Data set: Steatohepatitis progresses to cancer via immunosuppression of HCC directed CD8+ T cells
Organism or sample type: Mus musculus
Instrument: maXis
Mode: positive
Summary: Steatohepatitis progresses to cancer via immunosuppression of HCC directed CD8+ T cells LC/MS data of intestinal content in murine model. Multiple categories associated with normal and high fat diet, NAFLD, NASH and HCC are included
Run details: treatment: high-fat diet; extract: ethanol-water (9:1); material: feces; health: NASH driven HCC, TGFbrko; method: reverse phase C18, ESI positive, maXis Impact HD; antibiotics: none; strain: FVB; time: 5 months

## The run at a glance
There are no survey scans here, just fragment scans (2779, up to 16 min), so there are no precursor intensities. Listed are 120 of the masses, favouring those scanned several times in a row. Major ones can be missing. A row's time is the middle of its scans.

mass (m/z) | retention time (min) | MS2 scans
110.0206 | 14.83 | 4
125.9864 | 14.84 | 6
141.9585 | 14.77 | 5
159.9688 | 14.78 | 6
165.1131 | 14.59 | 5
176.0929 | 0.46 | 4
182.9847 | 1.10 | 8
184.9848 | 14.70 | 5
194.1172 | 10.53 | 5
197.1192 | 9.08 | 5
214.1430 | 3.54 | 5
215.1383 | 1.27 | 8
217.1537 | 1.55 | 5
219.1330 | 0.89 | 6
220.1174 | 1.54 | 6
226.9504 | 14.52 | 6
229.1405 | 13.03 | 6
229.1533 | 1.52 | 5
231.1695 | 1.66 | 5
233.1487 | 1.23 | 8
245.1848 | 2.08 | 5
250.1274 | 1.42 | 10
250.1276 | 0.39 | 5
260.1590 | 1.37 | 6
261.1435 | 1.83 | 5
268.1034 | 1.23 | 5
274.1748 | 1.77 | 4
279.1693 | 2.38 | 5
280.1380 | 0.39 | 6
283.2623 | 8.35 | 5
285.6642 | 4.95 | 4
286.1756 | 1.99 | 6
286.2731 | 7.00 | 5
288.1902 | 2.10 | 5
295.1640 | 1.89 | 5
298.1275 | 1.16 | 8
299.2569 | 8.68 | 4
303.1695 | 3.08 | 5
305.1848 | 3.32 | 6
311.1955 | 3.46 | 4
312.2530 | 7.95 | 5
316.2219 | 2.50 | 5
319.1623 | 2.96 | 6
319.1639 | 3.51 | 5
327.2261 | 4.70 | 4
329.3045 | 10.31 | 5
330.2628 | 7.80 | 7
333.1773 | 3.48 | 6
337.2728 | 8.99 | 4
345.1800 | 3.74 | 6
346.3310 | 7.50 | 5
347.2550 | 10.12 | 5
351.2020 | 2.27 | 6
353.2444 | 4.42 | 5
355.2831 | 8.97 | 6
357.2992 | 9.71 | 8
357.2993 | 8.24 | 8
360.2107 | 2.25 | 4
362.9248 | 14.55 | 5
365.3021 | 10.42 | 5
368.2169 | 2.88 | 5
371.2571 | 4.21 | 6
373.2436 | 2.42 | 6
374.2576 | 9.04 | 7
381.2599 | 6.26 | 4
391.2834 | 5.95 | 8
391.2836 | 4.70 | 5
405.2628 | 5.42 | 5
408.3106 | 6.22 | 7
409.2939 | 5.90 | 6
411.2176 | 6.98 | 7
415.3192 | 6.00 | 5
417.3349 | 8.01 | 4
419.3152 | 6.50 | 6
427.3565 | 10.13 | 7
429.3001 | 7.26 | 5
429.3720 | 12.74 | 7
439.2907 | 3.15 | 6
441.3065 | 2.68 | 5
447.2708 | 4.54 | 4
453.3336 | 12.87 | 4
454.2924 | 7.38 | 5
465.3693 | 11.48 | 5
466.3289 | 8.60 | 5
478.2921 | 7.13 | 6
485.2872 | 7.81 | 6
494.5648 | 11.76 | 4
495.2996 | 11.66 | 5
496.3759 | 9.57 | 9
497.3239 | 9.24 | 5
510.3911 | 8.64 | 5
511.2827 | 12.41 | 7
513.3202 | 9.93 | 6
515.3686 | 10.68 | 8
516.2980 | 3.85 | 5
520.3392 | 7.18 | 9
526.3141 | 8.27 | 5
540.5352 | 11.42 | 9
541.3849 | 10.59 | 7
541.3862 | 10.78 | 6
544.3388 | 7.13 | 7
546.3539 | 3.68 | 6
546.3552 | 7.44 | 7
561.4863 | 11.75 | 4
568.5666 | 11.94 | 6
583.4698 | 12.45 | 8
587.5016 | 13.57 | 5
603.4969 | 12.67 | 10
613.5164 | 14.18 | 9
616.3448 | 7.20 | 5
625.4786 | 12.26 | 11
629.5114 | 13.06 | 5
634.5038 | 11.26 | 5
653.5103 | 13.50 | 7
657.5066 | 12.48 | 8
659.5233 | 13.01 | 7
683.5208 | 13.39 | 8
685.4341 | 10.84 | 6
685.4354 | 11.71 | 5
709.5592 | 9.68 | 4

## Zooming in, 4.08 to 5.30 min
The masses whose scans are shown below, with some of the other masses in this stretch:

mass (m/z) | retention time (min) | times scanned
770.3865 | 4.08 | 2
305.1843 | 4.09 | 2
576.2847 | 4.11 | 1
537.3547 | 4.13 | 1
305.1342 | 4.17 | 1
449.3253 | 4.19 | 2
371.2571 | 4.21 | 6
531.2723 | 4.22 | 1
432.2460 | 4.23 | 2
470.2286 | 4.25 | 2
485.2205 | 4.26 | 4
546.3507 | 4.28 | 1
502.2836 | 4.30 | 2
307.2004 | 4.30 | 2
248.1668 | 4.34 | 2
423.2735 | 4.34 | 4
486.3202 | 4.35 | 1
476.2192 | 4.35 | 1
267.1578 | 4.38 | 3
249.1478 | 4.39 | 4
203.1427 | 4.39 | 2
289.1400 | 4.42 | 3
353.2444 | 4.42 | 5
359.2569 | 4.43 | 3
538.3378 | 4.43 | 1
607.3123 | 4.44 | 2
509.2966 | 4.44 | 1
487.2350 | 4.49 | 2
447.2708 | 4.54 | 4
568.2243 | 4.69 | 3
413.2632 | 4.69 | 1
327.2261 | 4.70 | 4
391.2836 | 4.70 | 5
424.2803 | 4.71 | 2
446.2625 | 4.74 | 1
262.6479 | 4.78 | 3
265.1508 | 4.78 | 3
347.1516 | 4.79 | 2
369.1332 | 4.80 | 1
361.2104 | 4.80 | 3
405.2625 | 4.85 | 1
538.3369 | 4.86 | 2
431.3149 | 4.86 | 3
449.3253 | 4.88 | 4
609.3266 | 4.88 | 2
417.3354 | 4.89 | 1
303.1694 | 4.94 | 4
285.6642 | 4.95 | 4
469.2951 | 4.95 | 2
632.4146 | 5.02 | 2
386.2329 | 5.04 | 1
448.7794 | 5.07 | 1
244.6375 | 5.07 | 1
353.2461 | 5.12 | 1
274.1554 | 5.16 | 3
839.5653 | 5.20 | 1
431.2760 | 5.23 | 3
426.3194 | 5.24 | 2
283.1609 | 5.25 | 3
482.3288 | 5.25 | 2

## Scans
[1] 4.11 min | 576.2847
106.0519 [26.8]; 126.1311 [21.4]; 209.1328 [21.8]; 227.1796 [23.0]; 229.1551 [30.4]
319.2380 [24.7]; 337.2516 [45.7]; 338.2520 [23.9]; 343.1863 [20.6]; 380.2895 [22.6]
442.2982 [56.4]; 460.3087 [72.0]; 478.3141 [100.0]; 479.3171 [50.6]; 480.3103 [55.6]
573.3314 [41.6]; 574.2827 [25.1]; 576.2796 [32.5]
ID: Formula: undetermined. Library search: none.

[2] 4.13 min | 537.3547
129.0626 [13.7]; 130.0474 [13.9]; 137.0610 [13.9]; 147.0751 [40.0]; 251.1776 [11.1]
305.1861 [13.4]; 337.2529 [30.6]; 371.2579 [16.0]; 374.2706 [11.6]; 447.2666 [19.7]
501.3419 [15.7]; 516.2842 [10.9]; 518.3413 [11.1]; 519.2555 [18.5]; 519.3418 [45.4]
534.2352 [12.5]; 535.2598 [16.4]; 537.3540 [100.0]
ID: Best ion formula, uncertain: C29H49N2O7+. A better scan would help confirm this.

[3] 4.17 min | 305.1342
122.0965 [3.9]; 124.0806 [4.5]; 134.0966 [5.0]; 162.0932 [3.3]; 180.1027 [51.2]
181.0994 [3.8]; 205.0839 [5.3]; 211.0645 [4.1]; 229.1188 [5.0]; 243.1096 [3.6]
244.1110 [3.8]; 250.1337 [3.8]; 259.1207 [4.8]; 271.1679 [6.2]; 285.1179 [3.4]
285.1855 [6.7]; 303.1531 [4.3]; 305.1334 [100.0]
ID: Best ion formula, uncertain: C15H22NaO5+. Another ion of the same compound would help confirm this.

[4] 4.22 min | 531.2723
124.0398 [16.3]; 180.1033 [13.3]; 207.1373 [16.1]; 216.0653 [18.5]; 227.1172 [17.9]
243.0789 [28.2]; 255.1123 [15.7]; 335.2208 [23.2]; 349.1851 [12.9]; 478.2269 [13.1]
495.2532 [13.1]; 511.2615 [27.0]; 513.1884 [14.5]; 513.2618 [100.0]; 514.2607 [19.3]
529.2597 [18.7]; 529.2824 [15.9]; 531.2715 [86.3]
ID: Best ion formula, uncertain: C33H39O6+. A better scan would help confirm this.

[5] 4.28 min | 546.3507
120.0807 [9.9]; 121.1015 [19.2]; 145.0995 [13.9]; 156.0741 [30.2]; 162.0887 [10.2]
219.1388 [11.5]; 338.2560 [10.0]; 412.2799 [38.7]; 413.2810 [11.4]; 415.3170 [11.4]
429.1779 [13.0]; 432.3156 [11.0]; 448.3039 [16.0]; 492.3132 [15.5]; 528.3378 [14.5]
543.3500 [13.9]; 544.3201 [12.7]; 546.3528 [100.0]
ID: Best ion formula, uncertain: C30H48N3O6+. A better scan would help confirm this.

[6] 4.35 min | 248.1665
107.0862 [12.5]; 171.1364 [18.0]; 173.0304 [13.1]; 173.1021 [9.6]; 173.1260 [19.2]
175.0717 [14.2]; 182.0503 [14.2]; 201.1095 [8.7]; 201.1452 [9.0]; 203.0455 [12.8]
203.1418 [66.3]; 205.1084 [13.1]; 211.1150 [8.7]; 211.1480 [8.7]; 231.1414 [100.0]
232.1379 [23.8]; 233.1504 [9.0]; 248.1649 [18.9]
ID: Best ion formula, uncertain: C12H26NO2S+. A better scan would help confirm this.

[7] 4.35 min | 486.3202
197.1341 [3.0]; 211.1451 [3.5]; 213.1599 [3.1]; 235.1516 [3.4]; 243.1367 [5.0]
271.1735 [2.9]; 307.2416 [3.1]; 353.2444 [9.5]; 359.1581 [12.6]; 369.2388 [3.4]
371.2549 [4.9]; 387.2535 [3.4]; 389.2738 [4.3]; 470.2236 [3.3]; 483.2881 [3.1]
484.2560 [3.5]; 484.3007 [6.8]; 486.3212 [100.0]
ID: Best ion formula, uncertain: C29H44NO5+. A better scan would help confirm this.

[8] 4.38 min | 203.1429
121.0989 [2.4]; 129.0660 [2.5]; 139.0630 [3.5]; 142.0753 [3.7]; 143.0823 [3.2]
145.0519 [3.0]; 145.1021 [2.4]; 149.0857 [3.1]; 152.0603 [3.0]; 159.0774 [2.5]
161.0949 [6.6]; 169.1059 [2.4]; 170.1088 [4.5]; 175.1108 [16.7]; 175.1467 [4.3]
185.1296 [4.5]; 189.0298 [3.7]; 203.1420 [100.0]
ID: Ion formula C14H19O+; adduct and structure open.

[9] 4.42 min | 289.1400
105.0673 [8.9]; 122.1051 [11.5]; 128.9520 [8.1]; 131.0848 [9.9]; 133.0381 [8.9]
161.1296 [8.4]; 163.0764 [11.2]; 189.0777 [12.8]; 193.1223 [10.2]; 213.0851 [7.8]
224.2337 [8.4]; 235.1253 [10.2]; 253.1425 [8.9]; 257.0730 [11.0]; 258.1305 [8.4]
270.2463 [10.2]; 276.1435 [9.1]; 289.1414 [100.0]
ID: Best ion formula, uncertain: C15H22NaO4+.

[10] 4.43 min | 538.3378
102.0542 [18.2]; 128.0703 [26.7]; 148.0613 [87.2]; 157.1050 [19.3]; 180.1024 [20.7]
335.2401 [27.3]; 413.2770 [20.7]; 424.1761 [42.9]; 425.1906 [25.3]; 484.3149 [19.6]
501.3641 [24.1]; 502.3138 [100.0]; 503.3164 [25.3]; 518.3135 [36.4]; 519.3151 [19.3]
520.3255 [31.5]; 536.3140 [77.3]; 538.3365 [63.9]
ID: Losses from the precursor: H2O to 520.3255. Low-mass fragments fit 102.0542 C4H8NO2+. Formula: undetermined. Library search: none.

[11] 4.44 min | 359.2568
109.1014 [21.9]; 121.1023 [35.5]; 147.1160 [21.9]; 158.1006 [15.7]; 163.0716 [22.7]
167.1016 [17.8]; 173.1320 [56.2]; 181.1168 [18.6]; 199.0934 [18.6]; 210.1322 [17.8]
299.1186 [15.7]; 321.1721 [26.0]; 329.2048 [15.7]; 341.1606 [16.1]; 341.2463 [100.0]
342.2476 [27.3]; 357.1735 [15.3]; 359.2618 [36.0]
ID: Ion formula C23H35O3+; adduct and structure open. Some main peaks are unassigned, so the spectrum may be mixed.

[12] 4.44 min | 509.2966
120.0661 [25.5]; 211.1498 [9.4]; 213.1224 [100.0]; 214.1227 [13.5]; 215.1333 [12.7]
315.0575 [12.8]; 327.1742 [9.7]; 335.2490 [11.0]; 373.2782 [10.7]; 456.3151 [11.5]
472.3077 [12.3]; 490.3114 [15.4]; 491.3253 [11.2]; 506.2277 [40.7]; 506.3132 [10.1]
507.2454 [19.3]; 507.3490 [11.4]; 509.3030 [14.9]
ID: Low-mass fragments fit 120.0661 C4H10NO3+. Formula: undetermined. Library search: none.

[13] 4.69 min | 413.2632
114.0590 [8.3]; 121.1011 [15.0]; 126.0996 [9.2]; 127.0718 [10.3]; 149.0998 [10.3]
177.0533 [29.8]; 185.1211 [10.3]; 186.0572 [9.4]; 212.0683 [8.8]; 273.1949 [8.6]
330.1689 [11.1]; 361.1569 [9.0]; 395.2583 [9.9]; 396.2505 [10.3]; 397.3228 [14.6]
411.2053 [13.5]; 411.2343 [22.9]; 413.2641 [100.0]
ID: Best ion formula, uncertain: C24H38NaO4+. A better scan would help confirm this.

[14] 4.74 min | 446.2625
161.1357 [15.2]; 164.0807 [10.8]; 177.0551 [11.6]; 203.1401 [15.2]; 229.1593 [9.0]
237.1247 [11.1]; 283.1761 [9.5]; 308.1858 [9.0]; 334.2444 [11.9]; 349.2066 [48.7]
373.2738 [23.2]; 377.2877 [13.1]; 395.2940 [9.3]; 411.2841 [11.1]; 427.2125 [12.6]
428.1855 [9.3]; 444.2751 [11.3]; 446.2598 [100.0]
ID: Formula: undetermined. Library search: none.

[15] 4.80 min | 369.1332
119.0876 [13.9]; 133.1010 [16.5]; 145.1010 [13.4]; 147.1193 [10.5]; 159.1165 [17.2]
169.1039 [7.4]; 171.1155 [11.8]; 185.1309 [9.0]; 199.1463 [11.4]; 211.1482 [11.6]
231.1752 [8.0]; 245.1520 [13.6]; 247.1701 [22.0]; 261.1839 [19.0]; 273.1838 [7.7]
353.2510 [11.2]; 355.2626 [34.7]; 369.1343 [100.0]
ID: C16H26NaO6S+; most likely C16H26O6S as [M+Na]+. No structure assigned. Another ion of the same compound would help confirm this. (p = 0.77).
Assigned peaks: 133.1010 = C10H13+; 145.1010 = C11H13+; 147.1193 = C8H19S+; 159.1165 = C12H15+; 169.1039 = C10H17S+; 171.1155 = C13H15+; 245.1520 = C14H22NaO2+; 369.1343 = C16H26NaO6S+ precursor

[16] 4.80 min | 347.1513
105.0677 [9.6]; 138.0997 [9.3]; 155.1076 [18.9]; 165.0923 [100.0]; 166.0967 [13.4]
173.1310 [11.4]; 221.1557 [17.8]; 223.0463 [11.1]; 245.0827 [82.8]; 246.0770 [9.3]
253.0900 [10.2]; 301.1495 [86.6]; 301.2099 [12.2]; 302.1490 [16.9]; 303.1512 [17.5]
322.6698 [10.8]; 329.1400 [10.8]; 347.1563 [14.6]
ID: Comes out with scan 15, and together they fit one molecule, C16H26O6S, as [M+Na]+ there and [M+H]+ here. The ion is then C16H27O6S+.

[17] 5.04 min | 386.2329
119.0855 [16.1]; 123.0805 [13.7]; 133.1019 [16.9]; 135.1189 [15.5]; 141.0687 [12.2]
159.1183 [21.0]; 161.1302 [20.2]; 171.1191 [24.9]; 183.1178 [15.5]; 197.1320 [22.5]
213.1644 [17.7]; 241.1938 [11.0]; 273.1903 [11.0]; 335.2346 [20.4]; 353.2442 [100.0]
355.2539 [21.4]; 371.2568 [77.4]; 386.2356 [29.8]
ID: Low-mass fragments fit 133.1019 C10H13+, 123.0805 C8H11O+, 119.0855 C9H11+. Formula: undetermined. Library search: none.

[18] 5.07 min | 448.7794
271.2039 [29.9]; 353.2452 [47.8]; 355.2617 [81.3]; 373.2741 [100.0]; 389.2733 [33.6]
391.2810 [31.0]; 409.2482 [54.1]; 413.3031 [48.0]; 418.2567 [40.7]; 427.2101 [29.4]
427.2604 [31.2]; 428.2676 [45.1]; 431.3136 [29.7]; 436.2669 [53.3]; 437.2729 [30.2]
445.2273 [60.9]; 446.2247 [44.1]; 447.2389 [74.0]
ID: Formula: undetermined. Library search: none.

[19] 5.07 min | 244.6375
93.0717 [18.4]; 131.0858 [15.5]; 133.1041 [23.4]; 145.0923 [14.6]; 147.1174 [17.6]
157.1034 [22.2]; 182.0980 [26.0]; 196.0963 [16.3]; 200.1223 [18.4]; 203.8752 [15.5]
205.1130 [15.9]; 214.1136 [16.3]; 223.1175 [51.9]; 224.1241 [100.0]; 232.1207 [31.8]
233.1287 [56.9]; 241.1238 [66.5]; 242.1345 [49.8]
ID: Formula: undetermined. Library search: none.

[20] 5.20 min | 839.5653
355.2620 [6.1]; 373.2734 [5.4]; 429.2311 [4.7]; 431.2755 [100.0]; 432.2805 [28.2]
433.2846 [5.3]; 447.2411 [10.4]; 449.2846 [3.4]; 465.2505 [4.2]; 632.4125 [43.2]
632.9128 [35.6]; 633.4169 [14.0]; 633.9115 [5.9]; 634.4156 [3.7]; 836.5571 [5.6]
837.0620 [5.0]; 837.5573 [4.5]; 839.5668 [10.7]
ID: Ion formula C48H80NaO10+; adduct and structure open.

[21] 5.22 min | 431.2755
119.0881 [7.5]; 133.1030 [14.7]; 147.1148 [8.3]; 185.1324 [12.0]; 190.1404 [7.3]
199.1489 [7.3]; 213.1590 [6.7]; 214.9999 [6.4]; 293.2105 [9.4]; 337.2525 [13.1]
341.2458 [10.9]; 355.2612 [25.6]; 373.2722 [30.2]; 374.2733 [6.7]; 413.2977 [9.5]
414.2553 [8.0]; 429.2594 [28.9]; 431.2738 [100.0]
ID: Best ion formula, uncertain: C24H40NaO5+.

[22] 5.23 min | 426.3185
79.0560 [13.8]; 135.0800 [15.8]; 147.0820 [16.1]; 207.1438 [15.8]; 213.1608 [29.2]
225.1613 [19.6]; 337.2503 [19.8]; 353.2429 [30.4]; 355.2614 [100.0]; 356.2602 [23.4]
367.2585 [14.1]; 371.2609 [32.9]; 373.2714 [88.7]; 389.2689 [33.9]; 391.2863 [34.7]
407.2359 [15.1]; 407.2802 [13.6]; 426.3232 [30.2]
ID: Best ion formula, uncertain: C24H44NO5+.

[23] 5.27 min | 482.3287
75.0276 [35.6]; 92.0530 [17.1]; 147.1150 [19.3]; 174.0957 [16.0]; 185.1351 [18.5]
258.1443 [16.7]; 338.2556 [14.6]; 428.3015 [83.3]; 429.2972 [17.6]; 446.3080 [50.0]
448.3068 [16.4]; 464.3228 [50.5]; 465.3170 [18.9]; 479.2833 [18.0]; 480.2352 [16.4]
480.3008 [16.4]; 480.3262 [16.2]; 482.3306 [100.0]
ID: Ion formula C27H48NO4S+; adduct and structure open. A better scan would help confirm this.

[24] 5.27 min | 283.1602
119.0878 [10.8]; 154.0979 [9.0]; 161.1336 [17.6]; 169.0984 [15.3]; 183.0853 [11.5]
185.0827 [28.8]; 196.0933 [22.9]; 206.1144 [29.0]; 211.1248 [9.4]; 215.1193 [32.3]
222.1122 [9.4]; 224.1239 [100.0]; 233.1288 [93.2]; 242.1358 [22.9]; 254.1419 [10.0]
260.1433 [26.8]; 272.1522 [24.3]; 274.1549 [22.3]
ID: Best ion formula, uncertain: C12H24N2NaO4+. A better scan would help confirm this.

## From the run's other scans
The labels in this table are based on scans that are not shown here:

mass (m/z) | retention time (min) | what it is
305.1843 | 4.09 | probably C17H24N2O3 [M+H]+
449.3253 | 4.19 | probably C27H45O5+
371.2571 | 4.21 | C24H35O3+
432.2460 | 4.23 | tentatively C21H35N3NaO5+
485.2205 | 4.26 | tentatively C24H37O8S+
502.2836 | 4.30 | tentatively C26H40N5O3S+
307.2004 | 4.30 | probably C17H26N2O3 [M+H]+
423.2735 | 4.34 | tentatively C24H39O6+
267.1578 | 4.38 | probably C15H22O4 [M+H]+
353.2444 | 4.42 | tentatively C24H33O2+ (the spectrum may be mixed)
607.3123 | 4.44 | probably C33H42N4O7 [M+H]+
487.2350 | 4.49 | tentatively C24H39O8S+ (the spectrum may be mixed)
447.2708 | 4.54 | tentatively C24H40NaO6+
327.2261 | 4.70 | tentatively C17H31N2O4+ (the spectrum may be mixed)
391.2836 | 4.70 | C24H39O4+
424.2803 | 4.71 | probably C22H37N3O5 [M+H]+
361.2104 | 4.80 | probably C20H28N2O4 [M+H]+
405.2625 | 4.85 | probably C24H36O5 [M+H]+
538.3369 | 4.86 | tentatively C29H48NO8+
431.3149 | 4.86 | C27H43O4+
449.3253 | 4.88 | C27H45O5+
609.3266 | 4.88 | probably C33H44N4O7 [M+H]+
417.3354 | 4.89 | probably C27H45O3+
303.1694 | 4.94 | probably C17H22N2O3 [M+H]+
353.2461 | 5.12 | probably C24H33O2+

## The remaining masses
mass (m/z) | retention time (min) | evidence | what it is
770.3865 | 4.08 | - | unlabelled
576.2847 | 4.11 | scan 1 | unlabelled
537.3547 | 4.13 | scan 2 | tentatively C29H49N2O7+
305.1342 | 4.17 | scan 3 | tentatively C15H22NaO5+
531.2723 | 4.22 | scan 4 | tentatively C33H39O6+
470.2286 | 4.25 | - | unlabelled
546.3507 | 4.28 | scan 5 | tentatively C30H48N3O6+
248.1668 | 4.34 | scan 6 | tentatively C12H26NO2S+
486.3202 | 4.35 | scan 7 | tentatively C29H44NO5+
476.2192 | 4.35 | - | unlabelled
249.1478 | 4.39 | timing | probably [M+H-H2O]+ of the molecule that gives 267.1578 (C15H22O4)
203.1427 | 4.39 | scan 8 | probably C14H19O+
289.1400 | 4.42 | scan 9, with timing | probably [M+Na]+ of the molecule that gives 267.1578 (C15H22O4)
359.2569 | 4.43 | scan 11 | probably C23H35O3+ (the spectrum may be mixed)
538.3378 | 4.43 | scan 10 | unlabelled
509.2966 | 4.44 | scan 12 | unlabelled
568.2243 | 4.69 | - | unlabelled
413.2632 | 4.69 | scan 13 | tentatively C24H38NaO4+
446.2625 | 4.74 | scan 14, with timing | probably [M+Na]+ of the molecule that gives 424.2803 (C22H37N3O5)
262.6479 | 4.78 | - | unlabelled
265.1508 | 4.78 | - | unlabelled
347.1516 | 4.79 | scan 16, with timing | probably [M+H]+ of the molecule that gives 369.1332 (C16H26O6S)
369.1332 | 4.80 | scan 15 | probably C16H26O6S [M+Na]+
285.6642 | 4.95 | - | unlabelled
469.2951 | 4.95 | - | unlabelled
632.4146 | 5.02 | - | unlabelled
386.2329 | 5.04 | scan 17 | unlabelled
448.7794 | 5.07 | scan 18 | unlabelled
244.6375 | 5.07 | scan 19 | unlabelled
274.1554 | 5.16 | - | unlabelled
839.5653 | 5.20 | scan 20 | probably C48H80NaO10+
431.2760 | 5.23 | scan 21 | tentatively C24H40NaO5+
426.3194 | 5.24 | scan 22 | tentatively C24H44NO5+
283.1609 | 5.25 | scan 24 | tentatively C12H24N2NaO4+
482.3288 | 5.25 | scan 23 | probably C27H48NO4S+

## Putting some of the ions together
- At 4.38 min, 3 masses probably come from one molecule, C15H22O4: 267.1578 [M+H]+, 289.1400 [M+Na]+ and 249.1478 [M+H-H2O]+.
- At 4.71 min, 2 masses probably come from one molecule, C22H37N3O5: 424.2803 [M+H]+ and 446.2625 [M+Na]+.
- At 4.80 min, 2 masses probably come from one molecule, C16H26O6S: 369.1332 [M+Na]+ and 347.1516 [M+H]+.